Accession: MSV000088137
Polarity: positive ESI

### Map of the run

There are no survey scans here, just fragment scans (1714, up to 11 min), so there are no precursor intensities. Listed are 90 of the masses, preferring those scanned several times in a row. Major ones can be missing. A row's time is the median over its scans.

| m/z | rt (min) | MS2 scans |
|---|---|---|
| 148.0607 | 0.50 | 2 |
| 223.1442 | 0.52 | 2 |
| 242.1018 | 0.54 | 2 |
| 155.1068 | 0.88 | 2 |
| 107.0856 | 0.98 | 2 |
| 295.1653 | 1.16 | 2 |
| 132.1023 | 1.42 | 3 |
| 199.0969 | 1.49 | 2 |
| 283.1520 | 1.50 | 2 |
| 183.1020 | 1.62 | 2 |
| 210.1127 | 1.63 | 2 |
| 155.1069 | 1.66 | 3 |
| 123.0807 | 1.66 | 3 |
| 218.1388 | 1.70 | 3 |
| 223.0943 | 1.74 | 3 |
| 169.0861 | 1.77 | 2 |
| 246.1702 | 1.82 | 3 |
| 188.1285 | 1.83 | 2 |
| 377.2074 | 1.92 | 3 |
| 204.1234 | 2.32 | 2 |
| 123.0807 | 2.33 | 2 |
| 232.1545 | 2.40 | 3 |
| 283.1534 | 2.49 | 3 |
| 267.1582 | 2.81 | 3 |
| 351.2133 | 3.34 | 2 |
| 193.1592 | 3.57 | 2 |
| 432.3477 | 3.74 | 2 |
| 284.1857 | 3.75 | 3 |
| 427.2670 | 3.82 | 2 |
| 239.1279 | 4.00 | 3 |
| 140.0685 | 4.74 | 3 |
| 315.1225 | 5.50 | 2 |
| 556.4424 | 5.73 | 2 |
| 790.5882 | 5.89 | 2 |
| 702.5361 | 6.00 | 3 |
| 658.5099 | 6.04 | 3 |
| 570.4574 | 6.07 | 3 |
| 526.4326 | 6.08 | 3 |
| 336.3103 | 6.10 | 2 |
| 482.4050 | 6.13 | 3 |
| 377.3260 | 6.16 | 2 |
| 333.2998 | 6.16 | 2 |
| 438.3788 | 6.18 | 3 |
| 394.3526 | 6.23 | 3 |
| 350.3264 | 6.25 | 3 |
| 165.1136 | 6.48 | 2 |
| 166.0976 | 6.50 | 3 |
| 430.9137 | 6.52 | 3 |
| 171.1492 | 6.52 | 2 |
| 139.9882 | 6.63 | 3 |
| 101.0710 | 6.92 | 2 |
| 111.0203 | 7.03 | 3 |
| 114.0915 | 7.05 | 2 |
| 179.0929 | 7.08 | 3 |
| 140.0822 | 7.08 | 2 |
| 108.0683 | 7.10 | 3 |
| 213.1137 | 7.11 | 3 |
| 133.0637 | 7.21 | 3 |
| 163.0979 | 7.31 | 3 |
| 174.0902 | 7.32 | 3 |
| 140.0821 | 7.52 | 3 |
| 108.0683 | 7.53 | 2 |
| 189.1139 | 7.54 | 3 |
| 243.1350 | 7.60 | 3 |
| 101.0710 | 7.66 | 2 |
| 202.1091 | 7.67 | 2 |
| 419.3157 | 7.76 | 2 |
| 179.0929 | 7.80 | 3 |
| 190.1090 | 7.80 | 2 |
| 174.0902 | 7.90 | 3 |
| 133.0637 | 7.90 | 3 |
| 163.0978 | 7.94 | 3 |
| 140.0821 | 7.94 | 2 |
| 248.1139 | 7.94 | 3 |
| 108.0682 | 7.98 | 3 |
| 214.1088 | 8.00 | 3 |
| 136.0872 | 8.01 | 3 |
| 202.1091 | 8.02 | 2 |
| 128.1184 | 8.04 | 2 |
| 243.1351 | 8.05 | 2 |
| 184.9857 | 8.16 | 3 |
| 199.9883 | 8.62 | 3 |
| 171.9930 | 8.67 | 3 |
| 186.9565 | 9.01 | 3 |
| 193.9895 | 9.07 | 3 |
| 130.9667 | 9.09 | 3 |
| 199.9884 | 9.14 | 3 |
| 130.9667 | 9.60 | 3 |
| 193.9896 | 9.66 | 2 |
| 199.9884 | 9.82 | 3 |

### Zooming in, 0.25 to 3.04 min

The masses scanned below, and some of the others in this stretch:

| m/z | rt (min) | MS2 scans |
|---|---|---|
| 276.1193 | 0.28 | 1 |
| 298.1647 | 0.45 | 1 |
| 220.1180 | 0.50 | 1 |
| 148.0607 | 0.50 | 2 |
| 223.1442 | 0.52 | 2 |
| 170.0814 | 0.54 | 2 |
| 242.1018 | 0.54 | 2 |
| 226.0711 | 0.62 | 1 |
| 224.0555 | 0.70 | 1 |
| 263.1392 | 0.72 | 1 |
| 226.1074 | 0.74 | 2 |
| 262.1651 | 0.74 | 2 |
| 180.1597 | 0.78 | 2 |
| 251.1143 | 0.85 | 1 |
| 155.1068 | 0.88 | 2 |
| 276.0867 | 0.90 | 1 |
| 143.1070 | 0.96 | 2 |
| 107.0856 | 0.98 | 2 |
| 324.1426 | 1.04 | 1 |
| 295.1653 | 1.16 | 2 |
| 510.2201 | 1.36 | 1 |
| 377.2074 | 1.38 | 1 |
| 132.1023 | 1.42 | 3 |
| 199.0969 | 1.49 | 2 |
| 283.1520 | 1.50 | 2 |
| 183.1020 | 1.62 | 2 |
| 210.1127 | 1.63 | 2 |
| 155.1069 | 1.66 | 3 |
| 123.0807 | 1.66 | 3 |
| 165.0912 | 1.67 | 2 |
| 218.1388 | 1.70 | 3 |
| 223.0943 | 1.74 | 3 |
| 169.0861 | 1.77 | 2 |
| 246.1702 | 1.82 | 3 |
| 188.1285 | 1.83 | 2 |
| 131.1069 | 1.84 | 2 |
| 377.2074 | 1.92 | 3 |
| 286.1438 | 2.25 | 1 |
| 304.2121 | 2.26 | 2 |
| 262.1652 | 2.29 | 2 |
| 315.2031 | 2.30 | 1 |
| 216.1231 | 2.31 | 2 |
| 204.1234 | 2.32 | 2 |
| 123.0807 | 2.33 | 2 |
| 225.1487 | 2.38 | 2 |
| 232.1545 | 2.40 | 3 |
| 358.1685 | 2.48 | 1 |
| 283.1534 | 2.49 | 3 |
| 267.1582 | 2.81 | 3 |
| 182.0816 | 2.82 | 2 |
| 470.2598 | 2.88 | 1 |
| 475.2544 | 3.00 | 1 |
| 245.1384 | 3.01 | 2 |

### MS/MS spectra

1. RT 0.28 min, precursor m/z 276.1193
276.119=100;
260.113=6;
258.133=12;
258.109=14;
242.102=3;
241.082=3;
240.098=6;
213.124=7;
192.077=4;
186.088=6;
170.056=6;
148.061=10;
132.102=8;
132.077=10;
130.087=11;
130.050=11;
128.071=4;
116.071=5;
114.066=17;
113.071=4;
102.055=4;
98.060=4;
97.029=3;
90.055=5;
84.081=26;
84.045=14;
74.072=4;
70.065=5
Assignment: Ion formula probably C10H18N3O6+. Confidence 0.81.
Peaks: 70.065 C4H8N+ | 84.045 C4H6NO+ (loss of C6H12N2O5) | 84.081 C5H10N+ (loss of C5H8N2O6) | 90.055 C3H8NO2+ (loss of C7H10N2O4) | 97.029 C5H5O2+ (loss of C5H13N3O4) | 98.060 C5H8NO+ (loss of C5H10N2O5) | 102.055 C4H8NO2+ (loss of C6H10N2O4) | 113.071 C5H9N2O+ (loss of C5H9NO5) | 114.066 C4H8N3O+ (loss of C6H10O5) | 128.071 C6H10NO2+ (loss of C4H8N2O4) | 130.050 C5H8NO3+ (loss of C5H10N2O3) | 130.087 C6H12NO2+ (loss of C4H6N2O4) | 132.077 C4H10N3O2+ (loss of C6H8O4) | 132.102 C6H14NO2+ (loss of C4H4N2O4) | 148.061 C5H10NO4+ (loss of C5H8N2O2) | 170.056 C6H8N3O3+ (loss of C4H10O3) | 186.088 C7H12N3O3+ (loss of C3H6O3) | 192.077 C9H10N3O2+ | 240.098 C10H14N3O4+ (loss of 2 H2O) | 241.082 C10H13N2O5+ (loss of H2O + NH3) | 258.109 C10H16N3O5+ (loss of H2O) | 276.119 C10H18N3O6+ (precursor)

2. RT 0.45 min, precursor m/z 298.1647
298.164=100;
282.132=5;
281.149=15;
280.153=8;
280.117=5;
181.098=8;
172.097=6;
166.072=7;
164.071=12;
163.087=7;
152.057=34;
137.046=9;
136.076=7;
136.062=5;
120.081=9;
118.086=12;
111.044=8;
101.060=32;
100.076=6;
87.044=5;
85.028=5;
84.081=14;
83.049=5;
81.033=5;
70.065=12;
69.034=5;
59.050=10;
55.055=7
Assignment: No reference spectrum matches. Formula: undetermined. Low-mass fragments fit 172.097 C8H14NO3+, 166.072 C6H8N5O+, 137.046 C5H5N4O+, 136.076 C8H10NO+, 136.062 C5H6N5+, 120.081 C8H10N+, 118.086 C5H12NO2+, 111.044 C6H7O2+, 101.060 C5H9O2+, 100.076 C5H10NO+, 87.044 C4H7O2+, 85.028 C4H5O2+, 84.081 C5H10N+, 83.049 C5H7O+, 81.033 C5H5O+, 70.065 C4H8N+, 69.034 C4H5O+, 59.050 C3H7O+, 55.055 C4H7+. Possible markers: 136.076 (tyrosine immonium), 120.081 (phenylalanine immonium), 84.081 (lysine or pipecolate immonium).

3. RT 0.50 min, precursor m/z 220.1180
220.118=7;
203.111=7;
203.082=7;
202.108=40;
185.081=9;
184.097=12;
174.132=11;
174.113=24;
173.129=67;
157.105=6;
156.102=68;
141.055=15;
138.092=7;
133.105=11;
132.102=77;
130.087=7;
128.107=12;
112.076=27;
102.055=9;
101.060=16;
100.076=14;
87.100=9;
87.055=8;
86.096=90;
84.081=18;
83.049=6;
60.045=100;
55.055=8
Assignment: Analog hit: Ser-Ile | CCC(C)C(NC(=O)C(N)CO)C(=O)O | [M+H]+ | delta +0.9840 | +O -HN. (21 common, 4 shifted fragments) So [M+H]+ of C9H17NO5. The link is tentative.
Peaks: 55.055 C4H7+ (loss of C5H11NO5) | 60.045 C2H6NO+ (loss of C7H12O4) | 84.081 C5H10N+ (loss of C4H8O5) | 86.096 C5H12N+ (loss of C4H6O5) | 100.076 C5H10NO+ (loss of C4H8O4) | 101.060 C5H9O2+ (loss of C4H9NO3) | 102.055 C4H8NO2+ (loss of C5H10O3) | 128.107 C7H14NO+ (loss of C2H4O4) | 130.087 C6H12NO2+ (loss of C3H6O3) | 132.102 C6H14NO2+ (loss of C3H4O3) | 156.102 C8H14NO2+ (loss of CH2O2 + H2O) | 174.113 C8H16NO3+ (loss of CH2O2) | 202.108 C9H16NO4+ (loss of H2O) | 220.118 C9H18NO5+ (precursor)

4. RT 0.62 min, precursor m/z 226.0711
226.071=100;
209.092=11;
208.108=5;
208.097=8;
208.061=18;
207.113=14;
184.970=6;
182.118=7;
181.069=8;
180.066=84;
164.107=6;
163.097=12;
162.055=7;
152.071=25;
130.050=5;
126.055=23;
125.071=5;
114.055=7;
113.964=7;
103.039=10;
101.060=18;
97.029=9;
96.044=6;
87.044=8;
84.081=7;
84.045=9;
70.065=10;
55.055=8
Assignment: Likely formula C10H11NO5 ([M+H]+, ion C10H12NO5+). Confidence 0.84.
Peaks: 55.055 C4H7+ (loss of C6H5NO5) | 70.065 C4H8N+ (loss of C6H4O5) | 84.045 C4H6NO+ (loss of C6H6O4) | 87.044 C4H7O2+ (loss of C6H5NO3) | 96.044 C5H6NO+ (loss of C5H6O4) | 97.029 C5H5O2+ (loss of C5H7NO3) | 101.060 C5H9O2+ (loss of C5H3NO3) | 103.039 C4H7O3+ (loss of C6H5NO2) | 114.055 C5H8NO2+ (loss of C5H4O3) | 126.055 C6H8NO2+ (loss of C4H4O3) | 130.050 C5H8NO3+ (loss of C5H4O2) | 152.071 C8H10NO2+ (loss of C2H2O3) | 162.055 C9H8NO2+ (loss of CH2O2 + H2O) | 180.066 C9H10NO3+ (loss of CH2O2) | 208.061 C10H10NO4+ (loss of H2O) | 226.071 C10H12NO5+ (precursor)

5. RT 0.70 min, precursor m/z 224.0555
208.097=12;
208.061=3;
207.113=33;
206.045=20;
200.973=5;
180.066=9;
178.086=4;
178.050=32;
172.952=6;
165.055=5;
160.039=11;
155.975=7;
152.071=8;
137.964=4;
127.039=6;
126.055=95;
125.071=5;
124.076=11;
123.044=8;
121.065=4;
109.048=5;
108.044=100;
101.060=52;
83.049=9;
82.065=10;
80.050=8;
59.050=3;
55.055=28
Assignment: Likely formula C10H9NO5 ([M+H]+, ion C10H10NO5+). Confidence 0.81.
Peaks: 55.055 C4H7+ (loss of C6H3NO5) | 80.050 C5H6N+ (loss of C5H4O5) | 83.049 C5H7O+ (loss of C5H3NO4) | 108.044 C6H6NO+ (loss of C4H4O4) | 123.044 C7H7O2+ (loss of C3H3NO3) | 124.076 C7H10NO+ (loss of C3O4) | 126.055 C6H8NO2+ (loss of C4H2O3) | 127.039 C6H7O3+ (loss of C4H3NO2) | 152.071 C8H10NO2+ (loss of C2O3) | 160.039 C9H6NO2+ (loss of CH2O2 + H2O) | 165.055 C9H9O3+ (loss of CHNO2) | 178.050 C9H8NO3+ (loss of CH2O2) | 180.066 C9H10NO3+ (loss of CO2) | 206.045 C10H8NO4+ (loss of H2O)

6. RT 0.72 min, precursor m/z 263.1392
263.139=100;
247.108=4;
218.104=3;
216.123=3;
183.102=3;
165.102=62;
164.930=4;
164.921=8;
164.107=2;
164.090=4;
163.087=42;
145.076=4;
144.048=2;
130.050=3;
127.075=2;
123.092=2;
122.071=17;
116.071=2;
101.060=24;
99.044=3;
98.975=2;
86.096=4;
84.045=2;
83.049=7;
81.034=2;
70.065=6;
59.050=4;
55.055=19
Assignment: Composition C14H19N2O3+; not identified further. Confidence 0.94.
Peaks: 55.055 C4H7+ | 59.050 C3H7O+ | 70.065 C4H8N+ (loss of C10H11NO3) | 81.034 C5H5O+ (loss of C9H14N2O2) | 83.049 C5H7O+ (loss of C9H12N2O2) | 84.045 C4H6NO+ (loss of C10H13NO2) | 86.096 C5H12N+ (loss of C9H7NO3) | 99.044 C5H7O2+ (loss of C9H12N2O) | 101.060 C5H9O2+ (loss of C9H10N2O) | 130.050 C5H8NO3+ (loss of C9H11N) | 145.076 C9H9N2+ (loss of C5H10O3) | 163.087 C9H11N2O+ (loss of C5H8O2) | 165.102 C9H13N2O+ (loss of C5H6O2) | 183.102 C10H15O3+ (loss of C4H4N2) | 247.108 C13H15N2O3+ (loss of CH4) | 263.139 C14H19N2O3+ (precursor)

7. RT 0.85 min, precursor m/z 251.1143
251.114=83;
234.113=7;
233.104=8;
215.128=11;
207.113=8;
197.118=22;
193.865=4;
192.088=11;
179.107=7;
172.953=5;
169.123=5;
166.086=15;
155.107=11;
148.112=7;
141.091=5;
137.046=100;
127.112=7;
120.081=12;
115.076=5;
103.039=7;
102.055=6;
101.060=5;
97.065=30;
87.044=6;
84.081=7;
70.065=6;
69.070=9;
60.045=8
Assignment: Likely formula C11H14N4O3 ([M+H]+, ion C11H15N4O3+). Confidence 0.91.
Peaks: 60.045 C2H6NO+ (loss of C9H9N3O2) | 69.070 C5H9+ (loss of C6H6N4O3) | 70.065 C4H8N+ (loss of C7H7N3O3) | 84.081 C5H10N+ (loss of C6H5N3O3) | 87.044 C4H7O2+ (loss of C7H8N4O) | 97.065 C6H9O+ (loss of C5H6N4O2) | 101.060 C5H9O2+ (loss of C6H6N4O) | 102.055 C4H8NO2+ (loss of C7H7N3O) | 103.039 C4H7O3+ (loss of C7H8N4) | 115.076 C6H11O2+ (loss of C5H4N4O) | 120.081 C8H10N+ (loss of C3H5N3O3) | 127.112 C8H15O+ (loss of C3N4O2) | 137.046 C5H5N4O+ (loss of C6H10O2) | 141.091 C8H13O2+ (loss of C3H2N4O) | 148.112 C10H14N+ (loss of CHN3O3) | 155.107 C9H15O2+ (loss of C2N4O) | 166.086 C9H12NO2+ (loss of C2H3N3O) | 233.104 C11H13N4O2+ (loss of H2O) | 251.114 C11H15N4O3+ (precursor)

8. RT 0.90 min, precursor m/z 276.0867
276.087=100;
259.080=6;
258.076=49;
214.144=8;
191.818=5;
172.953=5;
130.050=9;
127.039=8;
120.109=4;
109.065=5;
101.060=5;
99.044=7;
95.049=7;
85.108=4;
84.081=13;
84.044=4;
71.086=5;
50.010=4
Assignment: Ion formula probably C14H14NO5+. Confidence 0.85.
Peaks: 84.044 C4H6NO+ (loss of C10H8O4) | 95.049 C6H7O+ (loss of C8H7NO4) | 99.044 C5H7O2+ (loss of C9H7NO3) | 101.060 C5H9O2+ (loss of C9H5NO3) | 109.065 C7H9O+ (loss of C7H5NO4) | 127.039 C6H7O3+ (loss of C8H7NO2) | 130.050 C5H8NO3+ (loss of C9H6O2) | 258.076 C14H12NO4+ (loss of H2O) | 276.087 C14H14NO5+ (precursor)

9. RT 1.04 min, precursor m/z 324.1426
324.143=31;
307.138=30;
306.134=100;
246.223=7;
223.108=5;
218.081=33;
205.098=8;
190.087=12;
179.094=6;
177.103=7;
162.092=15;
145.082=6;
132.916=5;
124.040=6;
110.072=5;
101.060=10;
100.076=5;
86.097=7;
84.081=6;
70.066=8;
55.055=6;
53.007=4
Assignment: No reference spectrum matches. Formula: undetermined. Low-mass fragments fit 124.040 C6H6NO2+, 110.072 C5H8N3+, 101.060 C5H9O2+, 86.097 C5H12N+, 84.081 C5H10N+, 70.066 C4H8N+, 55.055 C4H7+.

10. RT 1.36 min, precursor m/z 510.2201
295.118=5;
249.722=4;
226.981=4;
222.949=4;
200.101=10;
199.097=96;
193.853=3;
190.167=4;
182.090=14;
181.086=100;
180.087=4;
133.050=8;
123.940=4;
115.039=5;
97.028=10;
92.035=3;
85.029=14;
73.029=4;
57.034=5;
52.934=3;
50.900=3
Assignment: Likely formula C21H32O13 ([M+NH4]+, ion C21H36NO13+). Confidence 0.93.
Peaks: 57.034 C3H5O+ | 73.029 C3H5O2+ | 85.029 C4H5O2+ | 97.028 C5H5O2+ | 115.039 C5H7O3+ | 133.050 C5H9O4+ | 180.087 C6H14NO5+ | 181.086 C10H13O3+ | 199.097 C10H15O4+

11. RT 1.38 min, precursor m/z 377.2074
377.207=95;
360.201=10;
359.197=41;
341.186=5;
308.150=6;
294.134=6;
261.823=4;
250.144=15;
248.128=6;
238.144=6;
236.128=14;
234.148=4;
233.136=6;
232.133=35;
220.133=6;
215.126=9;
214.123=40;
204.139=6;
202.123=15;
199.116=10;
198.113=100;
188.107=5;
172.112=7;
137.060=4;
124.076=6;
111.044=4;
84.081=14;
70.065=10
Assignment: Likely formula C20H28N2O5 ([M+H]+, ion C20H29N2O5+). Confidence 0.84.
Peaks: 70.065 C4H8N+ | 84.081 C5H10N+ | 124.076 C7H10NO+ | 137.060 C8H9O2+ | 172.112 C12H14N+ | 188.107 C12H14NO+ (loss of C8H15NO4) | 198.113 C10H16NO3+ (loss of C10H13NO2) | 202.123 C13H16NO+ (loss of C7H13NO4) | 204.139 C13H18NO+ (loss of C7H11NO4) | 214.123 C14H16NO+ (loss of C6H13NO4) | 220.133 C13H18NO2+ (loss of C7H11NO3) | 232.133 C14H18NO2+ (loss of C6H11NO3) | 234.148 C14H20NO2+ (loss of C6H9NO3) | 236.128 C13H18NO3+ (loss of C7H11NO2) | 238.144 C13H20NO3+ (loss of C7H9NO2) | 248.128 C14H18NO3+ (loss of C6H11NO2) | 250.144 C14H20NO3+ (loss of C6H9NO2) | 294.134 C15H20NO5+ (loss of C5H9N) | 308.150 C16H22NO5+ (loss of C4H7N) | 341.186 C20H25N2O3+ (loss of 2 H2O) | 359.197 C20H27N2O4+ (loss of H2O) | 377.207 C20H29N2O5+ (precursor)

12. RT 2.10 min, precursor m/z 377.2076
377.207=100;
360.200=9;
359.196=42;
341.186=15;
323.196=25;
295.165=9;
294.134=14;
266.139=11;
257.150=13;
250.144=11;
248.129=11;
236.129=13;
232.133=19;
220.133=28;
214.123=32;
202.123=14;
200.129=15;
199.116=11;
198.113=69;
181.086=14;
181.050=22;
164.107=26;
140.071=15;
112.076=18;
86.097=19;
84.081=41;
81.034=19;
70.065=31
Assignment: Likely formula C20H28N2O5 ([M+H]+, ion C20H29N2O5+). Confidence 0.81.
Peaks: 70.065 C4H8N+ | 81.034 C5H5O+ | 84.081 C5H10N+ | 86.097 C5H12N+ | 112.076 C6H10NO+ | 140.071 C7H10NO2+ | 164.107 C10H14NO+ | 181.050 C9H9O4+ (loss of C11H20N2O) | 181.086 C10H13O3+ (loss of C10H16N2O2) | 198.113 C10H16NO3+ (loss of C10H13NO2) | 200.129 C10H18NO3+ (loss of C10H11NO2) | 202.123 C13H16NO+ (loss of C7H13NO4) | 214.123 C14H16NO+ (loss of C6H13NO4) | 220.133 C13H18NO2+ (loss of C7H11NO3) | 232.133 C14H18NO2+ (loss of C6H11NO3) | 236.129 C13H18NO3+ (loss of C7H11NO2) | 248.129 C14H18NO3+ (loss of C6H11NO2) | 250.144 C14H20NO3+ (loss of C6H9NO2) | 257.150 C12H21N2O4+ (loss of C8H8O) | 266.139 C14H20NO4+ (loss of C6H9NO) | 294.134 C15H20NO5+ (loss of C5H9N) | 295.165 C15H23N2O4+ (loss of C5H6O) | 323.196 C17H27N2O4+ (loss of C3H2O) | 341.186 C20H25N2O3+ (loss of 2 H2O) | 359.196 C20H27N2O4+ (loss of H2O) | 377.207 C20H29N2O5+ (precursor)

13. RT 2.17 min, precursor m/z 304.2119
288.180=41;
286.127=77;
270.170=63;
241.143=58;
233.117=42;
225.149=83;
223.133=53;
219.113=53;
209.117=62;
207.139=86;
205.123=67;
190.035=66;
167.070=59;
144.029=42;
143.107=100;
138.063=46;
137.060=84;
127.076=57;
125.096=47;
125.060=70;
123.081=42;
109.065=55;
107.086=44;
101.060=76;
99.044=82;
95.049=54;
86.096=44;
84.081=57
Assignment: Ion formula probably C15H30NO5+. Confidence 0.65.
Peaks: 84.081 C5H10N+ | 86.096 C5H12N+ | 95.049 C6H7O+ | 99.044 C5H7O2+ | 101.060 C5H9O2+ | 107.086 C8H11+ | 109.065 C7H9O+ | 123.081 C8H11O+ | 125.060 C7H9O2+ | 125.096 C8H13O+ (loss of C7H17NO4) | 127.076 C7H11O2+ (loss of C8H19NO3) | 137.060 C8H9O2+ | 143.107 C8H15O2+ (loss of C7H15NO3) | 144.029 C5H6NO4+ | 167.070 C9H11O3+ | 205.123 C13H17O2+ | 207.139 C13H19O2+ | 209.117 C12H17O3+ | 223.133 C13H19O3+ | 225.149 C13H21O3+ | 241.143 C13H21O4+ | 270.170 C14H24NO4+ | 288.180 C14H26NO5+ (loss of CH4)

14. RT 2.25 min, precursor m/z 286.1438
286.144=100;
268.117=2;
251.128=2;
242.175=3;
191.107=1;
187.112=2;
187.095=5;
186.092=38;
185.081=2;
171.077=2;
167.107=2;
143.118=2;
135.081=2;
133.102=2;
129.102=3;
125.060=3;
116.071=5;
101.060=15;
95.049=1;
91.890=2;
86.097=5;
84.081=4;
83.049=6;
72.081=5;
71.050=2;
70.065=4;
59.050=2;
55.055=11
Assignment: Ion formula probably C17H20NO3+. Confidence 0.85.
Peaks: 55.055 C4H7+ | 59.050 C3H7O+ | 70.065 C4H8N+ | 71.050 C4H7O+ | 72.081 C4H10N+ | 83.049 C5H7O+ | 84.081 C5H10N+ | 86.097 C5H12N+ | 101.060 C5H9O2+ (loss of C12H11NO) | 116.071 C5H10NO2+ (loss of C12H10O) | 125.060 C7H9O2+ (loss of C10H11NO) | 133.102 C10H13+ (loss of C7H7NO3) | 135.081 C9H11O+ (loss of C8H9NO2) | 167.107 C10H15O2+ (loss of C7H5NO) | 186.092 C12H12NO+ (loss of C5H8O2) | 187.112 C13H15O+ (loss of C4H5NO2) | 286.144 C17H20NO3+ (precursor)

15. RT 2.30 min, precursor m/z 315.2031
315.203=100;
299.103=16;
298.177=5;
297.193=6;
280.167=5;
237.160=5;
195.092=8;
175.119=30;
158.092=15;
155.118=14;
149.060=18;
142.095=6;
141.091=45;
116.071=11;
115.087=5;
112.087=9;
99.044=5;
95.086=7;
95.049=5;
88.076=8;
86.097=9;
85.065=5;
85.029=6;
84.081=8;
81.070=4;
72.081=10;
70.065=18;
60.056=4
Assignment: Likely formula C14H26N4O4 ([M+H]+, ion C14H27N4O4+). Confidence 0.94. Class: Carboxylic acids and derivatives.
Possible structures for C14H26N4O4 [M+H]+ (probability): CCCCC(=O)CCC(=O)NC(CCCNC(=N)N)C(=O)O (in silico), p=0.17 | none of these, p=0.83
Peaks: 70.065 C4H8N+ | 72.081 C4H10N+ | 81.070 C6H9+ | 84.081 C5H10N+ | 85.029 C4H5O2+ | 85.065 C5H9O+ | 86.097 C5H12N+ | 88.076 C4H10NO+ | 95.049 C6H7O+ | 95.086 C7H11+ | 99.044 C5H7O2+ | 112.087 C5H10N3+ | 115.087 C5H11N2O+ | 116.071 C5H10NO2+ (loss of C9H17N3O2) | 141.091 C8H13O2+ (loss of C6H14N4O2) | 149.060 C9H9O2+ | 155.118 C8H15N2O+ (loss of C6H12N2O3) | 158.092 C6H12N3O2+ (loss of C8H15NO2) | 175.119 C6H15N4O2+ (loss of C8H12O2) | 237.160 C13H21N2O2+ (loss of CH6N2O2) | 280.167 C14H22N3O3+ (loss of H2O + NH3) | 297.193 C14H25N4O3+ (loss of H2O) | 298.177 C14H24N3O4+ (loss of NH3) | 315.203 C14H27N4O4+ (precursor)

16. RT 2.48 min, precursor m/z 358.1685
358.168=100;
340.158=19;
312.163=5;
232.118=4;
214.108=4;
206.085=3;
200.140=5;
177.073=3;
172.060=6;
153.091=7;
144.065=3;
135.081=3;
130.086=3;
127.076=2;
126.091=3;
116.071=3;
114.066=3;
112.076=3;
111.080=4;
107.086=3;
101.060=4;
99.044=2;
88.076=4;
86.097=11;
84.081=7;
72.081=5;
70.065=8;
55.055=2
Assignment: Formula only (level 4): ion C17H28NO5S+; adduct uncertain.
Peaks: 55.055 C4H7+ | 70.065 C4H8N+ | 72.081 C4H10N+ | 84.081 C5H10N+ | 86.097 C5H12N+ | 88.076 C4H10NO+ | 99.044 C5H7O2+ | 101.060 C5H9O2+ | 107.086 C8H11+ | 111.080 C7H11O+ | 112.076 C6H10NO+ | 116.071 C5H10NO2+ | 126.091 C7H12NO+ | 127.076 C7H11O2+ | 130.086 C6H12NO2+ | 135.081 C9H11O+ | 144.065 C6H10NO3+ | 153.091 C9H13O2+ | 172.060 C7H10NO4+ (loss of C10H18OS) | 177.073 C11H13S+ (loss of C6H15NO5) | 206.085 C8H16NO3S+ (loss of C9H12O2) | 214.108 C10H16NO4+ (loss of C7H12OS) | 232.118 C10H18NO5+ (loss of C7H10S) | 312.163 C16H26NO3S+ (loss of CH2O2) | 340.158 C17H26NO4S+ (loss of H2O) | 358.168 C17H28NO5S+ (precursor)

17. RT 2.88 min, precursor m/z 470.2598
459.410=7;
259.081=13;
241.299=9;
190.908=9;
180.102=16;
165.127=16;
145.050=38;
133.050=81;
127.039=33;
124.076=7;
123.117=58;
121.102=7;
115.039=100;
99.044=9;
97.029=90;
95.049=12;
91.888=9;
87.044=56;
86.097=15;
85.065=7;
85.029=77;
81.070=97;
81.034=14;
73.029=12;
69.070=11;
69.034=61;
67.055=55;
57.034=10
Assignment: Likely formula C20H36O11 ([M+NH4]+, ion C20H40NO11+). Confidence 0.93.
Peaks: 57.034 C3H5O+ | 67.055 C5H7+ | 69.034 C4H5O+ | 69.070 C5H9+ | 73.029 C3H5O2+ | 81.034 C5H5O+ | 81.070 C6H9+ | 85.029 C4H5O2+ | 85.065 C5H9O+ | 87.044 C4H7O2+ | 95.049 C6H7O+ | 97.029 C5H5O2+ | 99.044 C5H7O2+ | 115.039 C5H7O3+ | 121.102 C9H13+ | 123.117 C9H15+ | 127.039 C6H7O3+ | 133.050 C5H9O4+ | 145.050 C6H9O4+ | 165.127 C11H17O+ | 180.102 C10H14NO2+

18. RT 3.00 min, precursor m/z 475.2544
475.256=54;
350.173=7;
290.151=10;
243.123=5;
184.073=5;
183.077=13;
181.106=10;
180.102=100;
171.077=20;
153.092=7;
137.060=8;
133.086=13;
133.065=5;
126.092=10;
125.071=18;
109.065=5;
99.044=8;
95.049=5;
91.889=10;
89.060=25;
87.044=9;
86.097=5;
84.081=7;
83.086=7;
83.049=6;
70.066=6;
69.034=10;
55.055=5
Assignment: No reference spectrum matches. Formula: undetermined. Low-mass fragments fit 171.077 C7H11N2O3+, 153.092 C9H13O2+, 137.060 C8H9O2+, 133.086 C6H13O3+, 126.092 C7H12NO+, 125.071 C6H9N2O+, 109.065 C7H9O+, 99.044 C5H7O2+, 95.049 C6H7O+, 89.060 C4H9O2+, 87.044 C4H7O2+, 86.097 C5H12N+, 84.081 C5H10N+, 83.086 C6H11+, 83.049 C5H7O+, 70.066 C4H8N+, 69.034 C4H5O+, 55.055 C4H7+. Possible markers: 89.060 (polyethylene glycol unit).

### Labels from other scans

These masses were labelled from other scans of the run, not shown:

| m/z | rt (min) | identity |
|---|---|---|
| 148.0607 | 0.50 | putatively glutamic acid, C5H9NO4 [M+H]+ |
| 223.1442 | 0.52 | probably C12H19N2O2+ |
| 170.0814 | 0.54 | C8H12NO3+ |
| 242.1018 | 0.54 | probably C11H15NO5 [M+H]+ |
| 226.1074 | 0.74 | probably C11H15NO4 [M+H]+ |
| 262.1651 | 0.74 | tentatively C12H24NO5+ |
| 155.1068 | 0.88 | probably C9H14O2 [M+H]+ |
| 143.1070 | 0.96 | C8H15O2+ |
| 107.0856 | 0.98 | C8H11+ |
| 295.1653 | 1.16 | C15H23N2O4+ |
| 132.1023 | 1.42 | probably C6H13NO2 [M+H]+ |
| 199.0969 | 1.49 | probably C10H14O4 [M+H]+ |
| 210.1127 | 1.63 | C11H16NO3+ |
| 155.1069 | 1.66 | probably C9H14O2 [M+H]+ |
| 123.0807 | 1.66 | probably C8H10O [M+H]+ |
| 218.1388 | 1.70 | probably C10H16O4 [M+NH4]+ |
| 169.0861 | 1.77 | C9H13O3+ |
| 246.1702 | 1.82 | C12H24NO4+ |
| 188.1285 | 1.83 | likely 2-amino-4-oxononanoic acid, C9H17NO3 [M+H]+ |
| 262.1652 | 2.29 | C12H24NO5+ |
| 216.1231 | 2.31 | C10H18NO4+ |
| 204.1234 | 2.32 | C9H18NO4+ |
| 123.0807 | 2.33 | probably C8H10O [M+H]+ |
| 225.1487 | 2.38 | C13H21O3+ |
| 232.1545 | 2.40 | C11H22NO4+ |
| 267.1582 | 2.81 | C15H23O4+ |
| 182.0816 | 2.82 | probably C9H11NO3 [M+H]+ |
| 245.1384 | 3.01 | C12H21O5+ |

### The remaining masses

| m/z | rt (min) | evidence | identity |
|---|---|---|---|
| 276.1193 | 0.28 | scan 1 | tentatively C10H18N3O6+ |
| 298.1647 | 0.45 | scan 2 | unknown |
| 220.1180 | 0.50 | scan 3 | probably C9H17NO5 [M+H]+ |
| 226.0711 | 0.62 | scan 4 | probably C10H11NO5 [M+H]+ |
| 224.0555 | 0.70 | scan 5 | probably C10H9NO5 [M+H]+ |
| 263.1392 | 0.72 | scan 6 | C14H19N2O3+ |
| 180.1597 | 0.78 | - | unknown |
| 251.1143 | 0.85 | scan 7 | probably C11H14N4O3 [M+H]+ |
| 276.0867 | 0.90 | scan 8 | tentatively C14H14NO5+ |
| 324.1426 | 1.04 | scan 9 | unknown |
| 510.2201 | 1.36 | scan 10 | probably C21H32O13 [M+NH4]+ |
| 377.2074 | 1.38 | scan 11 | probably C20H28N2O5 [M+H]+ |
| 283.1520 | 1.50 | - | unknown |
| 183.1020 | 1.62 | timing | probably [M+H-H2O]+ of the molecule that gives 218.1388 (C10H16O4) |
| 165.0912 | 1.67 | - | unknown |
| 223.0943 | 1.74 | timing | probably [M+Na]+ of the molecule that gives 218.1388 (C10H16O4) |
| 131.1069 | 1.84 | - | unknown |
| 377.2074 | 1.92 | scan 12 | probably C20H28N2O5 [M+H]+ |
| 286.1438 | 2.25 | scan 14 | tentatively C17H20NO3+ |
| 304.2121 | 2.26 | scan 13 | tentatively C15H30NO5+ |
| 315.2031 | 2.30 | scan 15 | probably C14H26N4O4 [M+H]+ |
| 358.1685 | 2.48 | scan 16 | C17H28NO5S+ |
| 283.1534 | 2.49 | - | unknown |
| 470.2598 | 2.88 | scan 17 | probably C20H36O11 [M+NH4]+ |
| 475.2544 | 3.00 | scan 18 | unknown |

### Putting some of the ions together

- At 1.70 min, 3 masses probably come from one molecule, C10H16O4: 218.1388 [M+NH4]+, 223.0943 [M+Na]+ and 183.1020 [M+H-H2O]+.